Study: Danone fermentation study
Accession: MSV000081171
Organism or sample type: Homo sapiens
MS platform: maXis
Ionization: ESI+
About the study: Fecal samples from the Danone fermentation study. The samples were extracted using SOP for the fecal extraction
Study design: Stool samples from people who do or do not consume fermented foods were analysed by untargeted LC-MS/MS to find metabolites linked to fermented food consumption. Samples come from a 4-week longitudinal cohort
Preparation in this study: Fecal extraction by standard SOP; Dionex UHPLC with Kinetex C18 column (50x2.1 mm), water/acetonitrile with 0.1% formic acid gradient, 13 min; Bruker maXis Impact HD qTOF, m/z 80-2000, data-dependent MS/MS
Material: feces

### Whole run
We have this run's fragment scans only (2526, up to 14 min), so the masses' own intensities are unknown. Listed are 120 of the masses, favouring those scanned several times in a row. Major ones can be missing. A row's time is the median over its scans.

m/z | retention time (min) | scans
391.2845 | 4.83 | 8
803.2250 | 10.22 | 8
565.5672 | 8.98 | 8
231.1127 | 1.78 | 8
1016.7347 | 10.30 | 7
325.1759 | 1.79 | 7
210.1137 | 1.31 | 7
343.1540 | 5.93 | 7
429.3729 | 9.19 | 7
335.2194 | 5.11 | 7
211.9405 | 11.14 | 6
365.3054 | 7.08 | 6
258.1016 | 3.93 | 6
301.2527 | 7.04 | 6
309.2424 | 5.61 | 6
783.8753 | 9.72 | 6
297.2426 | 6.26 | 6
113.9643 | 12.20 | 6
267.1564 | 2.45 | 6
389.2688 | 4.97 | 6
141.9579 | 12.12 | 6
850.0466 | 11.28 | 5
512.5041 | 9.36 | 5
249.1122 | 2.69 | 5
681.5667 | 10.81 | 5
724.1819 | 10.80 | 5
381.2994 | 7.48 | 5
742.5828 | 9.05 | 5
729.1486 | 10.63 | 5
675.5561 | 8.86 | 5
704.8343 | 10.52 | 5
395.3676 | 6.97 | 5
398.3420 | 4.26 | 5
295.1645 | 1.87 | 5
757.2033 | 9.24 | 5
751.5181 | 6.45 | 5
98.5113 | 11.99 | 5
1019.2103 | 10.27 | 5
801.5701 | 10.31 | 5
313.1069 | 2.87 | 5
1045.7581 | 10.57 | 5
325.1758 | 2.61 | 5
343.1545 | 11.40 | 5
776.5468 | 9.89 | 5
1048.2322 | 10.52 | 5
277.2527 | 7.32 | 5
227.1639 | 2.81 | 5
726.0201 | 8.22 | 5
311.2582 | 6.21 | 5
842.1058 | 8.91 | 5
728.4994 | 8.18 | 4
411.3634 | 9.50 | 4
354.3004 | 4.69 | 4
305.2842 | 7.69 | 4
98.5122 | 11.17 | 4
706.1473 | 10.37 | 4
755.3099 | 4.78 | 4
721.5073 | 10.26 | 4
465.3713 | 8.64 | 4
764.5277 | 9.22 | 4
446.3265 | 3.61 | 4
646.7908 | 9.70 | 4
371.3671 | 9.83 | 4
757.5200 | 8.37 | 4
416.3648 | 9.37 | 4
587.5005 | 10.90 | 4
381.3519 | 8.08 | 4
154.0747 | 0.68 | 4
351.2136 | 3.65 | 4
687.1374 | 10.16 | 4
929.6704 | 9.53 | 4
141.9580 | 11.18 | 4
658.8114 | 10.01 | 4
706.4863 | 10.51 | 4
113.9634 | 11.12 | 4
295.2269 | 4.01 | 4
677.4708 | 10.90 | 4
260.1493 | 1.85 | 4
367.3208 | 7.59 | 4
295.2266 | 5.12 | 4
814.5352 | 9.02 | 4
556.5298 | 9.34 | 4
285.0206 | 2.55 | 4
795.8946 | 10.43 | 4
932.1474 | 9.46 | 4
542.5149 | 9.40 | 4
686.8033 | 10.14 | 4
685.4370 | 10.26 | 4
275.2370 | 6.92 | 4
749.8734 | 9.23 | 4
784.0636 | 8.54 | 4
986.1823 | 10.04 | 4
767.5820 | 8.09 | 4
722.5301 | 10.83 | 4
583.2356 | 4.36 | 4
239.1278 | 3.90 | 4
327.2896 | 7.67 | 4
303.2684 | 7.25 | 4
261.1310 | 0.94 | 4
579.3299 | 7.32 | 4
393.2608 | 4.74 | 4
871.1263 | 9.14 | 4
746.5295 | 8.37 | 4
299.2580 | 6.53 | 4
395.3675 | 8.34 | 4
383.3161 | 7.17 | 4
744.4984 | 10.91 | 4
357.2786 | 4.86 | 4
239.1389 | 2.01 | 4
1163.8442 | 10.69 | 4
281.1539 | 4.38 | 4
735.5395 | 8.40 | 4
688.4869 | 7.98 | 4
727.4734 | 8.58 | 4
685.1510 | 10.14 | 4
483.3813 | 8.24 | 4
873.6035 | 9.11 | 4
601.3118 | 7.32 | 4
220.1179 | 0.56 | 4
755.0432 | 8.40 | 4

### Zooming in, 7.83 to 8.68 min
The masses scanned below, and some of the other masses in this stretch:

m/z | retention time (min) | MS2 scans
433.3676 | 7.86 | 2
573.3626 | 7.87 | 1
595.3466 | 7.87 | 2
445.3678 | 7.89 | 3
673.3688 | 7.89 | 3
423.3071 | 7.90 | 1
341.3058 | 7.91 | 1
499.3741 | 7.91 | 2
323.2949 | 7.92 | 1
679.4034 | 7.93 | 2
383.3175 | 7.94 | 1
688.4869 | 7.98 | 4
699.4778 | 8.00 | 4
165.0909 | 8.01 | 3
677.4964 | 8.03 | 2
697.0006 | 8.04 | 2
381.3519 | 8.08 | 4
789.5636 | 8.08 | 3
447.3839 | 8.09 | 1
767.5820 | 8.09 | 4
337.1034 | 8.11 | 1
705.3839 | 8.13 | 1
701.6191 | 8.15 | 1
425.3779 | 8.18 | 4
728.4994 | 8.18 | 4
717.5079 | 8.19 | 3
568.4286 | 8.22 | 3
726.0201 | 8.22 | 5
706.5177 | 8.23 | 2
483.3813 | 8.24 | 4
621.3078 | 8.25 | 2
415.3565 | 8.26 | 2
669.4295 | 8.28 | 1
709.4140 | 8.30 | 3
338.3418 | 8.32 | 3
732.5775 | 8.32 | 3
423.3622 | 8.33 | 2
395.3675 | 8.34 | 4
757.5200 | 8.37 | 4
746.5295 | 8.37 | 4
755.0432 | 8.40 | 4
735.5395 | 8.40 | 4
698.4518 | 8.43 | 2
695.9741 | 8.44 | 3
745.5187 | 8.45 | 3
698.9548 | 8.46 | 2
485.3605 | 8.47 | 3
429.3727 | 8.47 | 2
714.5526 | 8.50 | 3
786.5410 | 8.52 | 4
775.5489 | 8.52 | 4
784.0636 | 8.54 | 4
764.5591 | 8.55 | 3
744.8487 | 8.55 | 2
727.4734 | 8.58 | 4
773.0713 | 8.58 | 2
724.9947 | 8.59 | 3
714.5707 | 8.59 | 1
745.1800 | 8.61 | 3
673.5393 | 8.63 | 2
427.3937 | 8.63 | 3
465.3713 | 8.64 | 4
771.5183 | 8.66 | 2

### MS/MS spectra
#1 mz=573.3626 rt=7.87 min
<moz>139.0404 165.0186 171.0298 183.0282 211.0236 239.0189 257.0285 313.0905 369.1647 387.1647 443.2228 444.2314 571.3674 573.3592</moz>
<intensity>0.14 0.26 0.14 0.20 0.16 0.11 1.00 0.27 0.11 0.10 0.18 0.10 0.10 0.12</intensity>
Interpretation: Best ion formula, uncertain: C30H53O10+. (p = 0.74).
Fragment ions:
- 573.3592: C30H53O10+ (precursor)
- 387.1647: C18H27O9+
- 313.0905: C14H17O8+
- 257.0285: C10H9O8+
- 239.0189: C10H7O7+
- 211.0236: C9H7O6+
- 183.0282: C8H7O5+
- 165.0186: C8H5O4+

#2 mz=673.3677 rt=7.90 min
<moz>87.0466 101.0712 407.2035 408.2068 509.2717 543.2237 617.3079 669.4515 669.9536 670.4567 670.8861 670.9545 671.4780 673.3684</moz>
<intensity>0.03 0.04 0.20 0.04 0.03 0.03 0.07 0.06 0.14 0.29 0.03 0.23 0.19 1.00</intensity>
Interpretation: Best ion formula, uncertain: C39H54NaO8+. Another ion of the same compound would help confirm this.

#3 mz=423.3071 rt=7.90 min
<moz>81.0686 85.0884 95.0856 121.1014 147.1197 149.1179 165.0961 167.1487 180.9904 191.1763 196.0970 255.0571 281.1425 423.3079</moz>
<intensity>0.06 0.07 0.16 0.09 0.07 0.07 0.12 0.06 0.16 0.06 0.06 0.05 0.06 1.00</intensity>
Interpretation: Fragments with one fitting formula: 149.1179 C7H17O3+, 121.1014 C9H13+, 95.0856 C7H11+.

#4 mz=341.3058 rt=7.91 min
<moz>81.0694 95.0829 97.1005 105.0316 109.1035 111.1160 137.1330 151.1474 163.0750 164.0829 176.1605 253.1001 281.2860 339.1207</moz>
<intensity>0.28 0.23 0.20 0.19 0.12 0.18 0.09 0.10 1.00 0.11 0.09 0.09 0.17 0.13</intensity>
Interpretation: Best ion formula, uncertain: C21H41O3+.

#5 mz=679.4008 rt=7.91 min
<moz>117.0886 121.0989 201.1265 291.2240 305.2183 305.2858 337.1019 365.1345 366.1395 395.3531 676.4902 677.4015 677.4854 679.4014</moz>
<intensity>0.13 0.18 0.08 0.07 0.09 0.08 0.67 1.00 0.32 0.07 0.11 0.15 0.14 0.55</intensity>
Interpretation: Best ion formula, uncertain: C37H59O11+. This scan alone may not settle the call.

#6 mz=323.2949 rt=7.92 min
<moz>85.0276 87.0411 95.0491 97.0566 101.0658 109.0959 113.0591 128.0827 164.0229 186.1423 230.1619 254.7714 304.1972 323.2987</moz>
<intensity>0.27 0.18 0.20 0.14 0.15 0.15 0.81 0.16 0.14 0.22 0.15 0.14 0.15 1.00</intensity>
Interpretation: Formula candidates: C21H39O2+ 0.17. Fragments with one fitting formula: 95.0491 C6H7O+, 85.0276 C4H5O2+.

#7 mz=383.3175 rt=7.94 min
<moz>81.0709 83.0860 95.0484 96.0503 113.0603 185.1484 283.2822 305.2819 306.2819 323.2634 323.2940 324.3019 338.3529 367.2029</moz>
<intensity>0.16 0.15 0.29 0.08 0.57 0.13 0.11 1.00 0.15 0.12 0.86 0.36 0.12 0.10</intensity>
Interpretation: Tentatively [(E)-2-hydroxy-4-oxohenicos-5-enyl] acetate, CCCCCCCCCCCCCCCC=CC(=O)CC(O)COC(C)=O or a related isomer (C23H42O4, [M+H]+). (p = 0.61).
Fragment ions:
- 323.2940: C21H39O2+ loss of C2H4O2
- 305.2819: C21H37O+ loss of C2H6O3
- 113.0603: C6H9O2+
- 95.0484: C6H7O+
- 83.0860: C6H11+

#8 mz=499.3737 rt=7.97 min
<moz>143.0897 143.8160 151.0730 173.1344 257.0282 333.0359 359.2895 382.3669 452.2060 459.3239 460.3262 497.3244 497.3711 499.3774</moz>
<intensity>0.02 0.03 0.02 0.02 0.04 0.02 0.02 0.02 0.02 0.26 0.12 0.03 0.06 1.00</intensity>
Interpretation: Best ion formula, uncertain: C30H52NaO4+. This scan alone may not settle the call.

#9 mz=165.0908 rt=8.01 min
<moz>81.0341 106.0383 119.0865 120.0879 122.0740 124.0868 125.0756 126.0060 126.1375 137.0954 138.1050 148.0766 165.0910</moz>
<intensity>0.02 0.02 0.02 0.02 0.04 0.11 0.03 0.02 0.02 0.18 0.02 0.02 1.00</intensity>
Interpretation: The ion is C10H13O2+. This scan alone may not settle the call.

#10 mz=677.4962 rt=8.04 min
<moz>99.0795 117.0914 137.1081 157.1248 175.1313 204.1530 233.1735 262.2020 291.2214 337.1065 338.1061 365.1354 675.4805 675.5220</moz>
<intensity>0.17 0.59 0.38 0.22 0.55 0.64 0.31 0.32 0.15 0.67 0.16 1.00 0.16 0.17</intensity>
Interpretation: Best ion formula, uncertain: C40H69O8+. This scan alone may not settle the call.

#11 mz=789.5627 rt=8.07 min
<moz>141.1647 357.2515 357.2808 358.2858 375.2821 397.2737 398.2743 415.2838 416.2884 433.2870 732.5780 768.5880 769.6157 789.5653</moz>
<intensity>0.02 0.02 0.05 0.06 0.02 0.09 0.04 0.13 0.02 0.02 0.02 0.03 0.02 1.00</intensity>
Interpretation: Likely formula C48H78O7 ([M+Na]+, ion C48H78NaO7+). (p = 0.75).
Possible structures for C48H78O7 [M+Na]+ (probability):
- CC(CCC(=O)O)C1CCC2C3C(O)CC4CC(OC(=O)CCC(C)C5CCC6C7CCC8CC(O)CCC8(C)C7CC(O)C56C)CCC4(C)C3CCC12C, p=4%
- CC(CCC(=O)OC1CCC2(C)C(C1)CC(O)C1C2CCC2(C)C(C(C)CCC(=O)O)CCC12)C1CCC2C3C(O)CC4CC(O)CCC4(C)C3CCC12C, p=4%
- CC(CCC(=O)OC1CCC2(C)C(CCC3C2CC(O)C2(C)C(C(C)CCC(=O)O)CCC32)C1)C1CCC2C3CCC4CC(O)CCC4(C)C3CC(O)C12C, p=3%
- none of these, p=89%
Fragment ions:
- 789.5653: C48H78NaO7+ (precursor)
- 415.2838: C26H39O4+
- 397.2737: C26H37O3+
- 358.2858: C24H38O2+•

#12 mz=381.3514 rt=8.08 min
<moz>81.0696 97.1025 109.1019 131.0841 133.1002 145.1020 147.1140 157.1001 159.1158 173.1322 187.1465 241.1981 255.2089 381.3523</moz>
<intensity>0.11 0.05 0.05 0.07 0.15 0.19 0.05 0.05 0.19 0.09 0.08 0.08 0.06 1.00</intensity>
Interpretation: Best ion formula, uncertain: C28H45+. This scan alone may not settle the call.

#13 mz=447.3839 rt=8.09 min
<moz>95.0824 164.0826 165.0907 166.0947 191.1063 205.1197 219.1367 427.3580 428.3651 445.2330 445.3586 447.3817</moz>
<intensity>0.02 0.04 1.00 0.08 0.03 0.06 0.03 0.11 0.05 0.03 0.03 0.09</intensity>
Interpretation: Tentatively Cc1c(C)c2c(c(C)c1O)CCC(C)(CCCC(C)CC(O)CC(C)CCCC(C)C)O2 or a related isomer (C29H50O3, [M+H]+). (p = 0.52). Class: Prenol lipids.
Fragment ions:
- 447.3817: C29H51O3+ (precursor)
- 165.0907: C10H13O2+

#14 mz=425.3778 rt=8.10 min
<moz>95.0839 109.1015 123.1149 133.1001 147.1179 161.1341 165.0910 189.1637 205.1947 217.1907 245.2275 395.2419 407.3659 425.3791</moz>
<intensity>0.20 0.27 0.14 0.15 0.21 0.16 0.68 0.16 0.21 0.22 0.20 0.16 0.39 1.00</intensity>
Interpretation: The ion is C30H49O+.

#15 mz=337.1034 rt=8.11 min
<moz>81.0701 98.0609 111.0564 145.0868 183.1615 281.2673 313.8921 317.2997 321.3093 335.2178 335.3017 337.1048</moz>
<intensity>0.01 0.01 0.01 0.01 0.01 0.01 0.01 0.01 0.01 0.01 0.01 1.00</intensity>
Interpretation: Best ion formula, uncertain: C18H18NaO5+. This scan alone may not settle the call.

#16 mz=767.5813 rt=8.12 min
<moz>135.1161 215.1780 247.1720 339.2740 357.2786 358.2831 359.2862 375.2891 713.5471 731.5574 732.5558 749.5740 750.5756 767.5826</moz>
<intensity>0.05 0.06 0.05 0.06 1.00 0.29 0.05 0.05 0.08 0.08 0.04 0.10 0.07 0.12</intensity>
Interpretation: Elutes with scan 11, and together they fit one molecule, C48H78O7, as [M+Na]+ there and [M+H]+ here. The ion is then C48H79O7+.
Possible structures for C48H78O7 [M+H]+ (probability):
- CC(CCC(=O)OC1CCC2(C)C(C1)CC(O)C1C2CCC2(C)C(C(C)CCC(=O)O)CCC12)C1CCC2C3C(O)CC4CC(O)CCC4(C)C3CCC12C, p=12%
- CC(CCC(=O)OC1CCC2(C)C(CCC3C2CC(O)C2(C)C(C(C)CCC(=O)O)CCC32)C1)C1CCC2C3CCC4CC(O)CCC4(C)C3CC(O)C12C, p=8%
- CC(CCC(=O)O)C1CCC2C3C(O)CC4CC(OC(=O)CCC(C)C5CCC6C7CCC8CC(O)CCC8(C)C7CC(O)C56C)CCC4(C)C3CCC12C, p=3%
- CC(CCC(=O)OC1CCC2(C)C(C1)CC(O)C1C2CCC2(C)C(C(C)CCC(=O)O)CCC12)C1CCC2C3CC(O)C4CC(O)CCC4(C)C3CCC12C, p=3%
- CC(CCC(=O)OC1CC2CC(O)CCC2(C)C2CCC3(C)C(C(C)CCC(=O)O)CCC3C12)C1CCC2C3C(O)CC4CC(O)CCC4(C)C3CCC12C, p=3%
- none of these, p=71%
Fragment ions:
- 767.5826: C48H79O7+ (precursor)
- 749.5740: C48H77O6+ loss of H2O
- 731.5574: C48H75O5+ loss of 2 H2O
- 713.5471: C48H73O4+ loss of 3 H2O
- 375.2891: C24H39O3+
- 357.2786: C24H37O2+
- 215.1780: C16H23+
- 135.1161: C10H15+

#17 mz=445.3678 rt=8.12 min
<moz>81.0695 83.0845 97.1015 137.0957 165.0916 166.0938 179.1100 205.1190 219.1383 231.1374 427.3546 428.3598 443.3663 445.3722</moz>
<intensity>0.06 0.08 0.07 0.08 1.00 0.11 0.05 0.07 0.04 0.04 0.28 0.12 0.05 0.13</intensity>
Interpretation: Likely formula C29H48O3 ([M+H]+, ion C29H49O3+). (p = 0.81). Class: Prenol lipids.
Possible structures for C29H48O3 [M+H]+ (probability):
- Cc1c(C)c2c(c(C)c1O)CC(=O)C(C)(CCCC(C)CCCC(C)CCCC(C)C)O2, p=4%
- Cc1c(C)c2c(c(C)c1O)CCC(C)(CCCC(C)CCCC(C)CCCC(C)C=O)O2 (in silico), p=3%
- Cc1c(C)c2c(c(C)c1O)CCC(C)(CCCC(C)CCCC(C)CCCC1(C)CO1)O2 (in silico), p=3%
- none of these, p=90%
Fragment ions:
- 427.3546: C29H47O2+ loss of H2O
- 231.1374: C15H19O2+
- 219.1383: C14H19O2+
- 165.0916: C10H13O2+
- 137.0957: C9H13O+
- 97.1015: C7H13+
- 83.0845: C6H11+
- 81.0695: C6H9+

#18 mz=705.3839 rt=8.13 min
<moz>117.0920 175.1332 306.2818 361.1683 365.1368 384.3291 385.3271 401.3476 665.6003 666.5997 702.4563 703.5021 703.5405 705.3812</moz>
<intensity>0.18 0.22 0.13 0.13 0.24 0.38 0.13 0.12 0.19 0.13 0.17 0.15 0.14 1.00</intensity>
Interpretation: Best ion formula, uncertain: C36H58NaO12+. This scan alone may not settle the call.

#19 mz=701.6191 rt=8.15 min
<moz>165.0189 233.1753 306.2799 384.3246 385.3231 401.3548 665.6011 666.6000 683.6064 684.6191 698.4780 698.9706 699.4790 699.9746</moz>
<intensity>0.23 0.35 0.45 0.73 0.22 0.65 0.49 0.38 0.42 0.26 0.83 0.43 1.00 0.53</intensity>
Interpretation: Best ion formula, uncertain: C44H81N2O4+.

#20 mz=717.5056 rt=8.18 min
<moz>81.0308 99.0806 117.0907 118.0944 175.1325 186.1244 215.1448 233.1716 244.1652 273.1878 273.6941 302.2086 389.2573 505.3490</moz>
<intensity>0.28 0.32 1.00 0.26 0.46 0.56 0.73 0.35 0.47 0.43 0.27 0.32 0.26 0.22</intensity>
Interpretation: Fragments with one fitting formula: 99.0806 C6H11O+.

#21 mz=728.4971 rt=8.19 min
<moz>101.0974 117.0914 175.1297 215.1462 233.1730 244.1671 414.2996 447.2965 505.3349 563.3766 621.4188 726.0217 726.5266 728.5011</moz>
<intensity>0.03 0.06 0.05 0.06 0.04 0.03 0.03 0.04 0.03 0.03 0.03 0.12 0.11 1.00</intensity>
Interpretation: Fragments with one fitting formula: 117.0914 C6H13O2+.

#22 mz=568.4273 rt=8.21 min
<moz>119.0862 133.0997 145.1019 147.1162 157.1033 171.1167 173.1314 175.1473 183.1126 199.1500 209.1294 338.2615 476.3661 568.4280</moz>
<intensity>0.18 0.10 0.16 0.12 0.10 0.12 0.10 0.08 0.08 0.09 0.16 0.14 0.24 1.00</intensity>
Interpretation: Fragments with one fitting formula: 173.1314 C13H17+, 171.1167 C13H15+, 147.1162 C11H15+, 119.0862 C9H11+.

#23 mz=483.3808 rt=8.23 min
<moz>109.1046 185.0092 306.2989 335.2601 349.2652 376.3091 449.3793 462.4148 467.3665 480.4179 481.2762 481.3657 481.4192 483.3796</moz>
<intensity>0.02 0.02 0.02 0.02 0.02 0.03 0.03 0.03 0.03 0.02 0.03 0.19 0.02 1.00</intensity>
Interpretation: Best ion formula, uncertain: C32H51O3+. This scan alone may not settle the call.

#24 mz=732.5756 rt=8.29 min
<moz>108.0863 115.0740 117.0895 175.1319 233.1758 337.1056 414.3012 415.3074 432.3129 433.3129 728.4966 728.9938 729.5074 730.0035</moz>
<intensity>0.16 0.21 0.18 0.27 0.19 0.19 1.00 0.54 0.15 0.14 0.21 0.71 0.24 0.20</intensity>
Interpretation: Best ion formula, uncertain: C44H78NO7+.

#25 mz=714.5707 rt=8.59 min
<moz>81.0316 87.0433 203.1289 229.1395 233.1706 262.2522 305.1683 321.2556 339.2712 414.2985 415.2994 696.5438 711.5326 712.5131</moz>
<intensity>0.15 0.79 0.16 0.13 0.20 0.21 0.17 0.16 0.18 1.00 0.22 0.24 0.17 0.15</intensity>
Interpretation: Best ion formula, uncertain: C44H76NO6+. This scan alone may not settle the call.

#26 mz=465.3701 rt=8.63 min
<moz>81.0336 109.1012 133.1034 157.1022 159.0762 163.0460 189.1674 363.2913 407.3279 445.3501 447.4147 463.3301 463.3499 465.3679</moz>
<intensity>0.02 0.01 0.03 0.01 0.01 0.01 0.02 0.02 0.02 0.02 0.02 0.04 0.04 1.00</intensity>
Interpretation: Best ion formula, uncertain: C30H50NaO2+. This scan alone may not settle the call.

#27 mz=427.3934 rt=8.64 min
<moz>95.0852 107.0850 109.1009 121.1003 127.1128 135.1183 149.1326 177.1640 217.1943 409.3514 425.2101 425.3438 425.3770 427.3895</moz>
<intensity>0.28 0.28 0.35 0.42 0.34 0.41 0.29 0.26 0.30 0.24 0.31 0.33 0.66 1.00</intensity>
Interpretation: Fragments with one fitting formula: 149.1326 C11H17+, 121.1003 C9H13+, 109.1009 C8H13+, 107.0850 C8H11+, 95.0852 C7H11+.

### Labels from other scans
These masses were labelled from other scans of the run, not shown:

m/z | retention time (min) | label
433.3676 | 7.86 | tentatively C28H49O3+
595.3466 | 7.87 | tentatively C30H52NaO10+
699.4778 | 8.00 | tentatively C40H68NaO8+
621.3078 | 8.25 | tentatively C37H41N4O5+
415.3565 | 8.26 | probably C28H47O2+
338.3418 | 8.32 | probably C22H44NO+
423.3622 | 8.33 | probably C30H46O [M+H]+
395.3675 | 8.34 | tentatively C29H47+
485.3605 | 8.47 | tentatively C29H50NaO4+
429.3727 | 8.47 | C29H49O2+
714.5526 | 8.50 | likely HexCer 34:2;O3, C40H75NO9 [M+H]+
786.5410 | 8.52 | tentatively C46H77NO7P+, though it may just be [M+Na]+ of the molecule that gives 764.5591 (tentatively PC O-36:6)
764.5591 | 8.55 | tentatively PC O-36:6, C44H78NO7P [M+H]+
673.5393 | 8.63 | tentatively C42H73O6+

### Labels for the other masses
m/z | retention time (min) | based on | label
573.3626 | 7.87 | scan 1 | tentatively C30H53O10+
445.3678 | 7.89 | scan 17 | probably C29H48O3 [M+H]+
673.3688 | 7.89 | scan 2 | tentatively C39H54NaO8+
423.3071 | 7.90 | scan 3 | not assigned
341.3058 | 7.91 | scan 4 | tentatively C21H41O3+
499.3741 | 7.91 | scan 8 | tentatively C30H52NaO4+
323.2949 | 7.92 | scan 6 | not assigned
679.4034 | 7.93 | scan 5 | tentatively C37H59O11+
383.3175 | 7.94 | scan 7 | tentatively [(E)-2-hydroxy-4-oxohenicos-5-enyl] acetate or an isomer, C23H42O4 [M+H]+
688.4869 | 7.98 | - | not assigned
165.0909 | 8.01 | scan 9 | probably C10H13O2+
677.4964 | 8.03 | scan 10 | tentatively C40H69O8+
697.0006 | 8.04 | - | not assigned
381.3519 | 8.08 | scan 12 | tentatively C28H45+
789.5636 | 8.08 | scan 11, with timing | probably [M+Na]+ of the molecule that gives 767.5820 (C48H78O7)
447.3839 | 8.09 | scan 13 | tentatively Cc1c(C)c2c(c(C)c1O)CCC(C)(CCCC(C)CC(O)CC(C)CCCC(C)C)O2 or an isomer, C29H50O3 [M+H]+
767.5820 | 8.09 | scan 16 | probably C48H78O7 [M+H]+
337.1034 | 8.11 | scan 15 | tentatively C18H18NaO5+
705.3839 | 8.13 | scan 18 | tentatively C36H58NaO12+
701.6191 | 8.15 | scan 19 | tentatively C44H81N2O4+
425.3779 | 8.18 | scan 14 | probably C30H49O+
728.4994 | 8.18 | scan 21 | not assigned
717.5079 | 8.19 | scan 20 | not assigned
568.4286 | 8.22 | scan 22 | not assigned
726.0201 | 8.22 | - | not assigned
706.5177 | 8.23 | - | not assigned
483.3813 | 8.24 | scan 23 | tentatively C32H51O3+
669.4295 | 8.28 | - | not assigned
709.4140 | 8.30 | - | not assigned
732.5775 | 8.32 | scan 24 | tentatively C44H78NO7+
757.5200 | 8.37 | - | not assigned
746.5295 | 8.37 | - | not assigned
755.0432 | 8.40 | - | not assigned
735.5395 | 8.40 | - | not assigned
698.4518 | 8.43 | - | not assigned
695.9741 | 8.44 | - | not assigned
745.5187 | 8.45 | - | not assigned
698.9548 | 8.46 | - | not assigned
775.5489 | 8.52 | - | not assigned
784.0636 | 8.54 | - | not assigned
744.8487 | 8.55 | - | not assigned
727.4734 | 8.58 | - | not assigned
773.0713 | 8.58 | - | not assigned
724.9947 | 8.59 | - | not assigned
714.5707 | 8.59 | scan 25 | tentatively C44H76NO6+
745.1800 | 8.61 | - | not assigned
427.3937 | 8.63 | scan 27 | not assigned
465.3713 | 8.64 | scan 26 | tentatively C30H50NaO2+
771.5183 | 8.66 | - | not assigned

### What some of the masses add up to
- At 8.09 min, 2 masses probably come from one molecule, C48H78O7: 767.5820 [M+H]+ and 789.5636 [M+Na]+.